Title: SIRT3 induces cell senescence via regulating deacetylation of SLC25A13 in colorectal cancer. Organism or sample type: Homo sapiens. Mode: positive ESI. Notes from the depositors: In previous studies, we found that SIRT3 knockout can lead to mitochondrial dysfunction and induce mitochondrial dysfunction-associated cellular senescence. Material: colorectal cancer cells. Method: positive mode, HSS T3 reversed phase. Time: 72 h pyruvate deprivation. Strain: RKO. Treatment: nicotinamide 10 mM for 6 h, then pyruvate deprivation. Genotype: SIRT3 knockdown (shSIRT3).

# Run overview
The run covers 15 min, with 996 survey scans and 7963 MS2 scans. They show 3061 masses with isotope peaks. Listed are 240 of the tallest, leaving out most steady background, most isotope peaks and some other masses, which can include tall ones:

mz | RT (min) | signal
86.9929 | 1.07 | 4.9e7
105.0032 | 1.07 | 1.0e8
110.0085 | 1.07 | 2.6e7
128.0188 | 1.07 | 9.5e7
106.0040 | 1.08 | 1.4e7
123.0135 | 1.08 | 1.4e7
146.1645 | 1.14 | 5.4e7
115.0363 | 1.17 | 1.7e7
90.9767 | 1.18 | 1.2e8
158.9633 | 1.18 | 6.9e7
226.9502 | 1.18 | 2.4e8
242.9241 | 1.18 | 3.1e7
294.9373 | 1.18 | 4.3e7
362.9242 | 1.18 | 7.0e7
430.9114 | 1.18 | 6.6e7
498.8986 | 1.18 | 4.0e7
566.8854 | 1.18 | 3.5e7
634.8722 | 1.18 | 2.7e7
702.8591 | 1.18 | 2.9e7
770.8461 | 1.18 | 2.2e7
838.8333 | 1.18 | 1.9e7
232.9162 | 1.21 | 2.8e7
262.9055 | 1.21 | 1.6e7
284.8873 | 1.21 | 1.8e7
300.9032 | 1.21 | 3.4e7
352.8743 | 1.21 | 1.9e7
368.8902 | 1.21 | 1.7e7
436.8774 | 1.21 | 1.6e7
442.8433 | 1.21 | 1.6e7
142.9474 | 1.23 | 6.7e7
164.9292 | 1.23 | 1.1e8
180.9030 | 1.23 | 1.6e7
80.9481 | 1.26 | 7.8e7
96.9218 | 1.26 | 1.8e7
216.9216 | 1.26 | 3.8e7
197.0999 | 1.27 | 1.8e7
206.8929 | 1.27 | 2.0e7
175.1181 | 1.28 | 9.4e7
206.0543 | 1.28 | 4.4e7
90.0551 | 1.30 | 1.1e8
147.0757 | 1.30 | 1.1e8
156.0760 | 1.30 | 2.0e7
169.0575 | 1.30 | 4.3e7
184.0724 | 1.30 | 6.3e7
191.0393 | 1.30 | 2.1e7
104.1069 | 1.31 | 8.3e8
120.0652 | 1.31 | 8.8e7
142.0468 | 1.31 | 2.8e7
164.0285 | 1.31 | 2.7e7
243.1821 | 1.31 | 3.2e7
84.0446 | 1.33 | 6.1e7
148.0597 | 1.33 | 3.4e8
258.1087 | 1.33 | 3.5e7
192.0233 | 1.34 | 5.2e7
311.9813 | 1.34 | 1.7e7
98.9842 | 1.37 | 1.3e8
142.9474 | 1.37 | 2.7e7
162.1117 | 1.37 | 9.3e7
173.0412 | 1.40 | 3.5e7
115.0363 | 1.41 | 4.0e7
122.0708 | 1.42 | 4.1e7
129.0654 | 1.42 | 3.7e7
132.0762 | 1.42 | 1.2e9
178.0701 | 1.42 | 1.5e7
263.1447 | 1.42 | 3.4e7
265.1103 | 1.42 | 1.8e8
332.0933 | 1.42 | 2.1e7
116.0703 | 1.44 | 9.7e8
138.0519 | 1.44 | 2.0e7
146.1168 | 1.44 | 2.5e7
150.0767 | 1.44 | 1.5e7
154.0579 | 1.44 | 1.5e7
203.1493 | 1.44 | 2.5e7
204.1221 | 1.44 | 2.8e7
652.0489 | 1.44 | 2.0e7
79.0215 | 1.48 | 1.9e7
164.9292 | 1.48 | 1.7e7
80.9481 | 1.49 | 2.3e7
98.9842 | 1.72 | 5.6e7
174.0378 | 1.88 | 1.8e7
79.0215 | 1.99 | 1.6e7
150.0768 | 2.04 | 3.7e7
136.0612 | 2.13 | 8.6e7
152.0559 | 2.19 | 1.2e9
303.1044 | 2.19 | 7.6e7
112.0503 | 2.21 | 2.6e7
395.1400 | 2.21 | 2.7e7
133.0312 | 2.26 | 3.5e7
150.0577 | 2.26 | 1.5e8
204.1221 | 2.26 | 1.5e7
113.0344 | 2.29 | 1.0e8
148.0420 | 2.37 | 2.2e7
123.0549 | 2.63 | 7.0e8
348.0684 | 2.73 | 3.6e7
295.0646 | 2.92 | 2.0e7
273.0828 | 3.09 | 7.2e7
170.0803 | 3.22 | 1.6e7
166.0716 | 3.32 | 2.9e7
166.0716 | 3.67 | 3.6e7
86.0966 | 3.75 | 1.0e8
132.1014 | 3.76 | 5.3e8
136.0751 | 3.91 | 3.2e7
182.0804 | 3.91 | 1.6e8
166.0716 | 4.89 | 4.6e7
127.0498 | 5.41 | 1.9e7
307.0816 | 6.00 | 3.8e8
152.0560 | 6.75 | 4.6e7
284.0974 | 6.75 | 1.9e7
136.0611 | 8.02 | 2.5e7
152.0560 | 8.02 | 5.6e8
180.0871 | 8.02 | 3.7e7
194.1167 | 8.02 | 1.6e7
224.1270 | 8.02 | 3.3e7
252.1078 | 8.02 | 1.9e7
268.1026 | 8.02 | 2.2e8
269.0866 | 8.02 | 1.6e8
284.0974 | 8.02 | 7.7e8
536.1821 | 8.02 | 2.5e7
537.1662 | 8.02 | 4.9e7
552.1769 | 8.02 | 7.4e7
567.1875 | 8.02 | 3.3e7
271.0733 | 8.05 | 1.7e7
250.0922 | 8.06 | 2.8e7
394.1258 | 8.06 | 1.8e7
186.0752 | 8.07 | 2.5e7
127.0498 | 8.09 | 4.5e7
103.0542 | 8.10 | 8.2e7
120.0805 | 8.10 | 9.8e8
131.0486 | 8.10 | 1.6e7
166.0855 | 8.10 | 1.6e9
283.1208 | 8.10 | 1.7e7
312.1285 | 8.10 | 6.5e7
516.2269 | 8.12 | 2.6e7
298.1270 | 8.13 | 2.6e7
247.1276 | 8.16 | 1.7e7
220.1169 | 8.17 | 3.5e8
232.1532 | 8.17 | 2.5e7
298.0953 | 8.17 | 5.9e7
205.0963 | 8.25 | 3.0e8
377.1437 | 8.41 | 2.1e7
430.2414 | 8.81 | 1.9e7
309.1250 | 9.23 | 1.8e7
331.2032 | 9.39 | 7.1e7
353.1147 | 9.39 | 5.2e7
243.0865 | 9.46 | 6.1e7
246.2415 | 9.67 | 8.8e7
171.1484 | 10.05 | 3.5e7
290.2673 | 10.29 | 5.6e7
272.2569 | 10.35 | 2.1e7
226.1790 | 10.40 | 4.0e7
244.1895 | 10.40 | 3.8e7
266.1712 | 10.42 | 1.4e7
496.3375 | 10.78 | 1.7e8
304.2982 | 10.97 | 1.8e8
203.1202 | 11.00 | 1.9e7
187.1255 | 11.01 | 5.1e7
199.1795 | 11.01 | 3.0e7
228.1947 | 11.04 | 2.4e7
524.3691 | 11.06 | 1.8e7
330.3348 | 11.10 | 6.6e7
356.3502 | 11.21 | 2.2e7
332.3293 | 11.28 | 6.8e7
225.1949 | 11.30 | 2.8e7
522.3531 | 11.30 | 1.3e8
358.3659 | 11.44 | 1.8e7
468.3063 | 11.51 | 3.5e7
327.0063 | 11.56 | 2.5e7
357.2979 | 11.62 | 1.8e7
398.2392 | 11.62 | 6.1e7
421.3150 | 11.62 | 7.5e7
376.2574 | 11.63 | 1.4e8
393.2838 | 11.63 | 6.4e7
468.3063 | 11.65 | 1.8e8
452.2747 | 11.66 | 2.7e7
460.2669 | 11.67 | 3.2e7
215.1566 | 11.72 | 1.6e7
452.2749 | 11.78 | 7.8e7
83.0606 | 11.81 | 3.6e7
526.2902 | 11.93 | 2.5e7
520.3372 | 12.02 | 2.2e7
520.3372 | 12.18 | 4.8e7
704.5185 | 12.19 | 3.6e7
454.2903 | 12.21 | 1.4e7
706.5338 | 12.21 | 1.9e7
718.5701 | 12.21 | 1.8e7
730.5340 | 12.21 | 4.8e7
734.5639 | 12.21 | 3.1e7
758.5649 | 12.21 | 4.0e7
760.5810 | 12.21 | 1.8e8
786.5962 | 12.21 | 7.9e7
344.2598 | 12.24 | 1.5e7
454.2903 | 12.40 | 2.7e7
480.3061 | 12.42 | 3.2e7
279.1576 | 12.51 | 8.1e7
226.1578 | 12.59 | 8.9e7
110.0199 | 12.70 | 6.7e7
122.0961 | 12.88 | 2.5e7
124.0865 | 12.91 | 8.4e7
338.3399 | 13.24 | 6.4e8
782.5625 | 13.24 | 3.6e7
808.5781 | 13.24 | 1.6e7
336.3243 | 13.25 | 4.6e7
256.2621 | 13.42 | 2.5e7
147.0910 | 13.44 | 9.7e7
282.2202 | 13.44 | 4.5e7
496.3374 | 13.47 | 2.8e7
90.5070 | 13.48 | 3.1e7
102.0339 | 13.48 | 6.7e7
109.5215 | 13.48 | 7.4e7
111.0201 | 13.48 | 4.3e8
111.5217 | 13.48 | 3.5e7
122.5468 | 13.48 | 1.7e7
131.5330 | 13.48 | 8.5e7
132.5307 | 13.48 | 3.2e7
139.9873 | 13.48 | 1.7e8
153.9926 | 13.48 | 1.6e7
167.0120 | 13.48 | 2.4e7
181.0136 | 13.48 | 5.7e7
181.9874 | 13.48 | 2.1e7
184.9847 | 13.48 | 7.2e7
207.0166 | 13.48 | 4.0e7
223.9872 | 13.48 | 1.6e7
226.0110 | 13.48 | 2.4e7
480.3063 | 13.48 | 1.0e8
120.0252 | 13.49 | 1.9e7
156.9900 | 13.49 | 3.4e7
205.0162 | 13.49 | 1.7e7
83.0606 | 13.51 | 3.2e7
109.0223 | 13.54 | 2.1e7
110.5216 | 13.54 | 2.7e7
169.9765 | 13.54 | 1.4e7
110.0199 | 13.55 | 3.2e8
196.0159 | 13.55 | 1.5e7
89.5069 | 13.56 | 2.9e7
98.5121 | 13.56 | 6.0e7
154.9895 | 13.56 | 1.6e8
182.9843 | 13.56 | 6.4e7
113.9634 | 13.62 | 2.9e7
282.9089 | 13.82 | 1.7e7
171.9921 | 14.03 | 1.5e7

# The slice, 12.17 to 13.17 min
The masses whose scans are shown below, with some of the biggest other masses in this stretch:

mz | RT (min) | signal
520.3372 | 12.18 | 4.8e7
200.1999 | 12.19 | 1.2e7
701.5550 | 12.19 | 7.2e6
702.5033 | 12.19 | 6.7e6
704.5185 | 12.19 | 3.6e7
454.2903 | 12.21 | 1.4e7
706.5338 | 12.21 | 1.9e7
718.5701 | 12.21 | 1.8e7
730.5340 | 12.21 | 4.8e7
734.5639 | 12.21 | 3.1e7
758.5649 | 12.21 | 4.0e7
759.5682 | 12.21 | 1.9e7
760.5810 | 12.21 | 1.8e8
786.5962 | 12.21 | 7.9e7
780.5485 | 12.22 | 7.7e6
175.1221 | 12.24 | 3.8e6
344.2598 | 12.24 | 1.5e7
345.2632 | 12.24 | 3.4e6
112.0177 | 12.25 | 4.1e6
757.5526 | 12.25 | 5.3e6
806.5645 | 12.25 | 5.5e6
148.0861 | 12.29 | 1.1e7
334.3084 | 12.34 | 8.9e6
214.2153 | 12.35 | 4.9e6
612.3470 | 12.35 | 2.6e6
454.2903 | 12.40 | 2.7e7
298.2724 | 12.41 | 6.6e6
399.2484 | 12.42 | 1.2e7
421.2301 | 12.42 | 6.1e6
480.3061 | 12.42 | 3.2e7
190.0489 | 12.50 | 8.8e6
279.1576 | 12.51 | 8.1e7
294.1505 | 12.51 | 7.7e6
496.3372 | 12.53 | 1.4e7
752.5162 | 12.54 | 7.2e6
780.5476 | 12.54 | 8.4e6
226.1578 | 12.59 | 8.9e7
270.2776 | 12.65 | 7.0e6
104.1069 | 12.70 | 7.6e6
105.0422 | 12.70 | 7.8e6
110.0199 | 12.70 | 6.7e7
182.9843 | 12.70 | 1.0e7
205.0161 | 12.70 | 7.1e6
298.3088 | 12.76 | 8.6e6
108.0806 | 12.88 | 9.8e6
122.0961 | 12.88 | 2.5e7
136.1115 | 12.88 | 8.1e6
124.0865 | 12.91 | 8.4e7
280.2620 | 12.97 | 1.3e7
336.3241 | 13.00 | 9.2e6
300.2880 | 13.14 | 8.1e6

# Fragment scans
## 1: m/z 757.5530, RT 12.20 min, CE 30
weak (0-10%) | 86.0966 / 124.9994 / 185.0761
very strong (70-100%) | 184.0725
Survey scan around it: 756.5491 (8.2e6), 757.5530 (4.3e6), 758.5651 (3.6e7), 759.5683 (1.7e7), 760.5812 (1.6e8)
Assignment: Probably PC 34:3, C42H78NO8P, as [M+H]+. What was isolated is the M+1 isotope of that ion. Estimated probability 0.88.

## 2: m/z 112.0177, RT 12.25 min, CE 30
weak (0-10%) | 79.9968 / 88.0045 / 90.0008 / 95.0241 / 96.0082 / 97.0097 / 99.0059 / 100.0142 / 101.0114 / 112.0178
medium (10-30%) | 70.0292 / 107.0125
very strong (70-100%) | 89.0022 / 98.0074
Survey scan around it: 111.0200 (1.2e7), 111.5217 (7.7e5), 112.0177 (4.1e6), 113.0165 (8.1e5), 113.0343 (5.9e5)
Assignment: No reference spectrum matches. Formula: undetermined.

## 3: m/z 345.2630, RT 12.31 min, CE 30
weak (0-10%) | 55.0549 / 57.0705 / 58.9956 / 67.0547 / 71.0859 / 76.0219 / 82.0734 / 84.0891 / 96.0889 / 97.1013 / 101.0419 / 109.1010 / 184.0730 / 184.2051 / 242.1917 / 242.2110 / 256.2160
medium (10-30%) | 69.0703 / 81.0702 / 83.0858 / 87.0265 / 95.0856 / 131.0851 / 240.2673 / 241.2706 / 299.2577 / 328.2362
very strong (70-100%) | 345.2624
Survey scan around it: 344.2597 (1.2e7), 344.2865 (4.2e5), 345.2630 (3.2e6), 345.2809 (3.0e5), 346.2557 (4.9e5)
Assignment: Likely formula C19H37NO2S ([M+H]+, ion C19H38NO2S+). What was isolated is the M+1 isotope of that ion. Estimated probability 0.74.

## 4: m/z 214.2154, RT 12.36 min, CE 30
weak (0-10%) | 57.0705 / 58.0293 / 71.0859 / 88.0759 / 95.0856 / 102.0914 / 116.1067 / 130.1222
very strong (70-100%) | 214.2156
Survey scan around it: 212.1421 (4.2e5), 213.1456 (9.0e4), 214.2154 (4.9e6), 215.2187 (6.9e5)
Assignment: [M+H]+ of C13H27NO; a weak lead is N-methyldodecanamide, CCCCCCCCCCCC(=O)NC or something close to it. Estimated probability 0.54.
Peak formulas, by exact mass:
57.0705 C4H9+
58.0293 C2H4NO+
71.0859 C5H11+
88.0759 C4H10NO+
95.0856 C7H11+
102.0914 C5H12NO+
116.1067 C6H14NO+
130.1222 C7H16NO+
214.2156 C13H28NO+ precursor

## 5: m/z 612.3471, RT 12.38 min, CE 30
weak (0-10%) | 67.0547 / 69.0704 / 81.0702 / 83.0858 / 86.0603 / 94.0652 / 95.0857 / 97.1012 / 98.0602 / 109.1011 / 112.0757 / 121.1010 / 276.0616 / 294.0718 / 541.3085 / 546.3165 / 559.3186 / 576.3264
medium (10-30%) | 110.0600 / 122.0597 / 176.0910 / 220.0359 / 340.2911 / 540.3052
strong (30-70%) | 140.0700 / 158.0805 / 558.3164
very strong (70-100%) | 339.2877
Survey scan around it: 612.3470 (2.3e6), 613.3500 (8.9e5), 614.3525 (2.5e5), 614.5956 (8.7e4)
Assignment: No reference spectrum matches. Candidate ion formulas, none certain: C33H51NNaO8+, score 0.30; C30H50N3O10+, score 0.11. Mass differences fit 3 H2O to 558.3164. Low-mass fragments fit 122.0597 C7H8NO+, 110.0600 C6H8NO+, 98.0602 C5H8NO+, 95.0857 C7H11+, 94.0652 C6H8N+, 86.0603 C4H8NO+, 83.0858 C6H11+, 69.0704 C5H9+.

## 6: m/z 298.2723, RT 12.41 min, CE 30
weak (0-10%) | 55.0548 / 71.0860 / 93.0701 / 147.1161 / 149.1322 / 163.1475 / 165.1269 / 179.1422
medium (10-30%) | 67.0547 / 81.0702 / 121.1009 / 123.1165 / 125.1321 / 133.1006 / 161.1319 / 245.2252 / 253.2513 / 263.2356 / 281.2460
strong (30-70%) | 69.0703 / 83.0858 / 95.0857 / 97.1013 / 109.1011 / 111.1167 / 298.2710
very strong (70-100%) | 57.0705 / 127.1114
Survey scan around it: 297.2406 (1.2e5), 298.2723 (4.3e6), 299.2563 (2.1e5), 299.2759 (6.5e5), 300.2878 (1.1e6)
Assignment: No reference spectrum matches. Formula: undetermined. Mass differences fit NH3 to 281.2460, H2O + NH3 to 263.2356, CH3NO to 253.2513. Low-mass fragments fit 127.1114 C8H15O+, 125.1321 C9H17+, 123.1165 C9H15+, 111.1167 C8H15+, 109.1011 C8H13+, 97.1013 C7H13+, 95.0857 C7H11+, 93.0701 C7H9+, 83.0858 C6H11+, 81.0702 C6H9+, 71.0860 C5H11+, 69.0703 C5H9+, 67.0547 C5H7+.

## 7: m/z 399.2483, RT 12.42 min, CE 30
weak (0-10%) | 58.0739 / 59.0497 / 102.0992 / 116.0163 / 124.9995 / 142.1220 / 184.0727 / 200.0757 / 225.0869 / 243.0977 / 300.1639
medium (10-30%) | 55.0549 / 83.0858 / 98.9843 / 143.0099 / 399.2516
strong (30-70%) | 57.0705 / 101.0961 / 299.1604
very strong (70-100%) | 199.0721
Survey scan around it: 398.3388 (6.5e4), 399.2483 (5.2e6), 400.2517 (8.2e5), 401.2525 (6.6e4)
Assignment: Best structure, with high confidence: Tri(butoxyethyl)phosphate, CCCCOCCOP(=O)(OCCOCCCC)OCCOCCCC (C18H39O7P, [M+H]+). Estimated probability 0.97.
Chance of each structure for C18H39O7P [M+H]+:
Tri(butoxyethyl)phosphate, CCCCOCCOP(=O)(OCCOCCCC)OCCOCCCC 0.97
other 0.03
Peak formulas, by exact mass:
55.0549 C4H7+
57.0705 C4H9+ (piece *CCCC)
59.0497 C3H7O+
83.0858 C6H11+
98.9843 H4O4P+
101.0961 C6H13O+ (piece *CCOCCCC)
124.9995 C2H6O4P+
143.0099 C2H8O5P+
199.0721 C6H16O5P+
299.1604 C12H28O6P+ (piece *OP(=O)(OCCOCCCC)OCCOCCCC)
399.2516 C18H40O7P+ precursor

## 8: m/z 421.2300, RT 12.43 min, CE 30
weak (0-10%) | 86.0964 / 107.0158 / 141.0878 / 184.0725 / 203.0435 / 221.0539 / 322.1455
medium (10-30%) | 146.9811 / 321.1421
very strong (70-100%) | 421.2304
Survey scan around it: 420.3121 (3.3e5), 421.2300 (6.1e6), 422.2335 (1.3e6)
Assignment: Elutes with scan 7, and the two masses fit one molecule, C18H39O7P, as [M+H]+ there and [M+Na]+ here. So this ion is probably C18H39NaO7P+.
Chance of each structure for C18H39O7P [M+Na]+:
Tri(butoxyethyl)phosphate, CCCCOCCOP(=O)(OCCOCCCC)OCCOCCCC 0.17
other 0.83
Peak formulas, by exact mass:
146.9811 C2H5NaO4P+
203.0435 C6H13NaO4P+
221.0539 C6H15NaO5P+
421.2304 C18H39NaO7P+ precursor

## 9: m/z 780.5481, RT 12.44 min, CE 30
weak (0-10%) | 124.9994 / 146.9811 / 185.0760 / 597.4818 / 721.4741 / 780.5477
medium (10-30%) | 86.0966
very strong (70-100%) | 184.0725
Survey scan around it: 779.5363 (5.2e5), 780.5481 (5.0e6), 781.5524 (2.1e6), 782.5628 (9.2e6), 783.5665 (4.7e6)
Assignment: Composition C42H80NNaO8P+; not identified further. This ion alone may not settle the call. Estimated probability 0.95.
Peak formulas, by exact mass:
86.0966 C5H12N+
146.9811 C2H5NaO4P+
780.5477 C42H80NNaO8P+ precursor

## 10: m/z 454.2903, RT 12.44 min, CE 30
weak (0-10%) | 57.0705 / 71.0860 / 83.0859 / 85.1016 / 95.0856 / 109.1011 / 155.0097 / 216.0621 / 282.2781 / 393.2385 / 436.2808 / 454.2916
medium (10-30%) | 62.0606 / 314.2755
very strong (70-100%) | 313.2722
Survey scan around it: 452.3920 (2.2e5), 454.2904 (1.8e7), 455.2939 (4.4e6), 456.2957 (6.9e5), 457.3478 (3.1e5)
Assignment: lysophosphatidylethanolamine; LPE 16:0; C21H44NO7P; [M+H]+. The spectrum gives chain length, not branching or attachment site.
Peak formulas, by exact mass:
57.0705 C4H9+
62.0606 C2H8NO+
71.0860 C5H11+
85.1016 C6H13+
95.0856 C7H11+
155.0097 C3H8O5P+
282.2781 C18H36NO+
313.2722 C19H37O3+
393.2385 C19H38O6P+
454.2916 C21H45NO7P+ precursor

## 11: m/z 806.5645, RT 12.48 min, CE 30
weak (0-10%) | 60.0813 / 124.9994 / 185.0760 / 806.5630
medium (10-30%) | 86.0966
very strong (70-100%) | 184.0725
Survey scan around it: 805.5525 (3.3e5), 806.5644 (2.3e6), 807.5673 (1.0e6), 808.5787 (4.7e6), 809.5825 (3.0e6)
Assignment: PC 38:6, C46H80NO8P, [M+H]+; phosphatidylcholine by its class-specific fragments.
Peak formulas, by exact mass:
86.0966 C5H12N+
184.0725 C5H15NO4P+
806.5630 C46H81NO8P+ precursor

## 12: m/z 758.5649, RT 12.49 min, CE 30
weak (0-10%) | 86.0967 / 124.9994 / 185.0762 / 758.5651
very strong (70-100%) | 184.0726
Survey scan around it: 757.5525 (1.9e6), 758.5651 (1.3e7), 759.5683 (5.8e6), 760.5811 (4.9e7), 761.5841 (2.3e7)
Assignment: phosphatidylcholine; PC 34:2; C42H80NO8P; [M+H]+. Sum composition; the individual chains are not resolved.
Peak formulas, by exact mass:
86.0967 C5H12N+
184.0726 C5H15NO4P+
758.5651 C42H81NO8P+ precursor

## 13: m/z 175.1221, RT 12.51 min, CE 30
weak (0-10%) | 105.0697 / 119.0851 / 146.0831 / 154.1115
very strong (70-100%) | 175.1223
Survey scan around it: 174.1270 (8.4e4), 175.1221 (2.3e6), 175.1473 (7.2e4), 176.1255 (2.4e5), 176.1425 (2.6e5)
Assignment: Composition C11H15N2+; not identified further. Estimated probability 0.95.
Peak formulas, by exact mass:
105.0697 C8H9+
119.0851 C9H11+
146.0831 C9H10N2+•
175.1223 C11H15N2+ precursor

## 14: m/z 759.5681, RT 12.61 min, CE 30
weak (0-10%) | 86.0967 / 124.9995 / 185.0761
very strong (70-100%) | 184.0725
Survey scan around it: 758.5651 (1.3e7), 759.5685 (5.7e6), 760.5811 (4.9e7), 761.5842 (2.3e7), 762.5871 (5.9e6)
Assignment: A weak lead: PC 34:2, C42H80NO8P, [M+H]+. What was isolated is the M+1 isotope of that ion. Estimated probability 0.50.

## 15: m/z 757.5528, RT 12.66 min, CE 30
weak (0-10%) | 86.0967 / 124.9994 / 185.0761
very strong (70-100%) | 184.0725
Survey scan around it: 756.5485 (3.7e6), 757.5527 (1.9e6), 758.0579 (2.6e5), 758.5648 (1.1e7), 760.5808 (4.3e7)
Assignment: Lipid PC 34:3 (C42H78NO8P, [M+H]+); chains and positions are not fixed. What was isolated is the M+1 isotope of that ion. Estimated probability 0.92.

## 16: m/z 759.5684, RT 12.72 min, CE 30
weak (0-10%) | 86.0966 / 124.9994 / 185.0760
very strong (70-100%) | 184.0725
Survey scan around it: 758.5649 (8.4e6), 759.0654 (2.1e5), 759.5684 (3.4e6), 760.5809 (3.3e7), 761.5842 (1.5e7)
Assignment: A weak lead: PC 34:2, C42H80NO8P, [M+H]+. What was isolated is the M+1 isotope of that ion. Estimated probability 0.50.

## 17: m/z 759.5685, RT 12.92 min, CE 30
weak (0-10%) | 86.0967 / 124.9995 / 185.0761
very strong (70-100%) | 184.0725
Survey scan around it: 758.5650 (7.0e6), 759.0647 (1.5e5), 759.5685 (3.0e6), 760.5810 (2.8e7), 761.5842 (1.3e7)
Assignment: A weak lead: PC 34:2, C42H80NO8P, [M+H]+. What was isolated is the M+1 isotope of that ion. Estimated probability 0.50.

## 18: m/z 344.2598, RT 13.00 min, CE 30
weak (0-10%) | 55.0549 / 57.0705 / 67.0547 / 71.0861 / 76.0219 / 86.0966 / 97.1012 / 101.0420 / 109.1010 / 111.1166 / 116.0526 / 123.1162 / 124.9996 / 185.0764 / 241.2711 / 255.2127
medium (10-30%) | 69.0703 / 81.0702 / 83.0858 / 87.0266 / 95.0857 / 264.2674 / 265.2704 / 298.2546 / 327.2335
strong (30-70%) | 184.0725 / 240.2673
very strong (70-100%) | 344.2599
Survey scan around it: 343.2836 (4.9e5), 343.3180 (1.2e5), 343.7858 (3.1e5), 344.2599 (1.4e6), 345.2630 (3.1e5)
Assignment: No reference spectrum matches. Formula: undetermined. Mass differences fit NH3 to 327.2335, CH2O2 to 298.2546. Low-mass fragments fit 123.1162 C9H15+, 111.1166 C8H15+, 109.1010 C8H13+, 97.1012 C7H13+, 95.0857 C7H11+, 86.0966 C5H12N+, 83.0858 C6H11+, 81.0702 C6H9+, 69.0703 C5H9+, 67.0547 C5H7+.

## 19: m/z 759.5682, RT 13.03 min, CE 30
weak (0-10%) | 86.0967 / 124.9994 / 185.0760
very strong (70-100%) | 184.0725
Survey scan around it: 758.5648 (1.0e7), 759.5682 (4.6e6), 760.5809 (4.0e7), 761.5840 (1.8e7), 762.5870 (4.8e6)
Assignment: A weak lead: PC 34:2, C42H80NO8P, [M+H]+. What was isolated is the M+1 isotope of that ion. Estimated probability 0.50.

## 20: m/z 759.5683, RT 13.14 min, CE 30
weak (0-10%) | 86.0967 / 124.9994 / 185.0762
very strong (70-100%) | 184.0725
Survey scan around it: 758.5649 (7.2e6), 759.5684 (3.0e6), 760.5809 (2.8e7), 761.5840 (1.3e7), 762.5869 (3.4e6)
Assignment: A weak lead: PC 34:2, C42H80NO8P, [M+H]+. What was isolated is the M+1 isotope of that ion. Estimated probability 0.50.

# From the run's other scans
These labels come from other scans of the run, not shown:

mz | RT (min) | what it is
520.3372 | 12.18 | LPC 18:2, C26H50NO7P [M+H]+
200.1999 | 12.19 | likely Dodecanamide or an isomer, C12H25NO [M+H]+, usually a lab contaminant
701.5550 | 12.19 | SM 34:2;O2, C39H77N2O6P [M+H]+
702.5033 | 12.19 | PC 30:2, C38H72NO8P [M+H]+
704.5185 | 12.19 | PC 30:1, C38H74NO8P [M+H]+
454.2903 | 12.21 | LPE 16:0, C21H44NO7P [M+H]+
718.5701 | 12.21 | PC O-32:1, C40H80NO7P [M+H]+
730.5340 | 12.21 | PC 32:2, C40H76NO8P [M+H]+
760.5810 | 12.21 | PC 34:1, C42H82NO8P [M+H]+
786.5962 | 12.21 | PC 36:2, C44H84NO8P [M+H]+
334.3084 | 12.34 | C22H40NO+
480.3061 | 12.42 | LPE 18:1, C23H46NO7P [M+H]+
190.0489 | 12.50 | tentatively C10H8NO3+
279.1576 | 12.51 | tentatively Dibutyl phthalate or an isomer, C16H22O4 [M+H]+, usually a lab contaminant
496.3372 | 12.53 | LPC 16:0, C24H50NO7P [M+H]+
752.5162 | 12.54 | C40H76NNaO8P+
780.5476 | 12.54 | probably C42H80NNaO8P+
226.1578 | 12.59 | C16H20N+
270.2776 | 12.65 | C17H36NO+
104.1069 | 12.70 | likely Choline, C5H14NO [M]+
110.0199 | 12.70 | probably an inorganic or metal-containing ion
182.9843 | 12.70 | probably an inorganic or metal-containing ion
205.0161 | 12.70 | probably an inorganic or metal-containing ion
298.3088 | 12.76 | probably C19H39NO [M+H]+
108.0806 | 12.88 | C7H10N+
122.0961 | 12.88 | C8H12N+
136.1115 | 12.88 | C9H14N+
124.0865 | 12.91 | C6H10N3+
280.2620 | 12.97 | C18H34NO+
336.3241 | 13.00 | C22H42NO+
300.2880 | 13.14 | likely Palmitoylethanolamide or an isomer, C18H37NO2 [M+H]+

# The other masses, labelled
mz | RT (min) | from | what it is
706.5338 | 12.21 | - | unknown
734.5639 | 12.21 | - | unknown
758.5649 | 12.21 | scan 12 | PC 34:2, C42H80NO8P [M+H]+
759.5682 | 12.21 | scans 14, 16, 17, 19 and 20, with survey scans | probably an isotope peak of 758.5649
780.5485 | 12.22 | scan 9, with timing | probably [M+Na]+ of the molecule that gives 758.5649 (PC 34:2)
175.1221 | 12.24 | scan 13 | C11H15N2+
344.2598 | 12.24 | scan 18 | unknown
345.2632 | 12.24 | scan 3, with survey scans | probably an isotope peak of 344.2598
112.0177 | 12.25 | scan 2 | unknown
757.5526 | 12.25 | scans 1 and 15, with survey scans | probably an isotope peak of 756.5490
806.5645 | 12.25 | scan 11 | PC 38:6, C46H80NO8P [M+H]+
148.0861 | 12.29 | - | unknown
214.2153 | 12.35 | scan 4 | tentatively N-methyldodecanamide or an isomer, C13H27NO [M+H]+
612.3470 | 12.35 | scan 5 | unknown
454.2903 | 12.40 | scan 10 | LPE 16:0, C21H44NO7P [M+H]+
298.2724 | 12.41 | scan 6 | unknown
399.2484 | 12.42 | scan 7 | Tri(butoxyethyl)phosphate, C18H39O7P [M+H]+, usually a lab contaminant
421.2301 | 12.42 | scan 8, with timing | probably [M+Na]+ of the molecule that gives 399.2484 (Tri(butoxyethyl)phosphate), usually a lab contaminant
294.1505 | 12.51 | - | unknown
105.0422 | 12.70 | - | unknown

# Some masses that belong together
- At 12.21 min, 2 masses probably come from one molecule, PC 34:2 (C42H80NO8P): 758.5649 [M+H]+ and 780.5485 [M+Na]+.
- At 12.42 min, 2 masses probably come from one molecule, Tri(butoxyethyl)phosphate (C18H39O7P), usually a lab contaminant: 399.2484 [M+H]+ and 421.2301 [M+Na]+.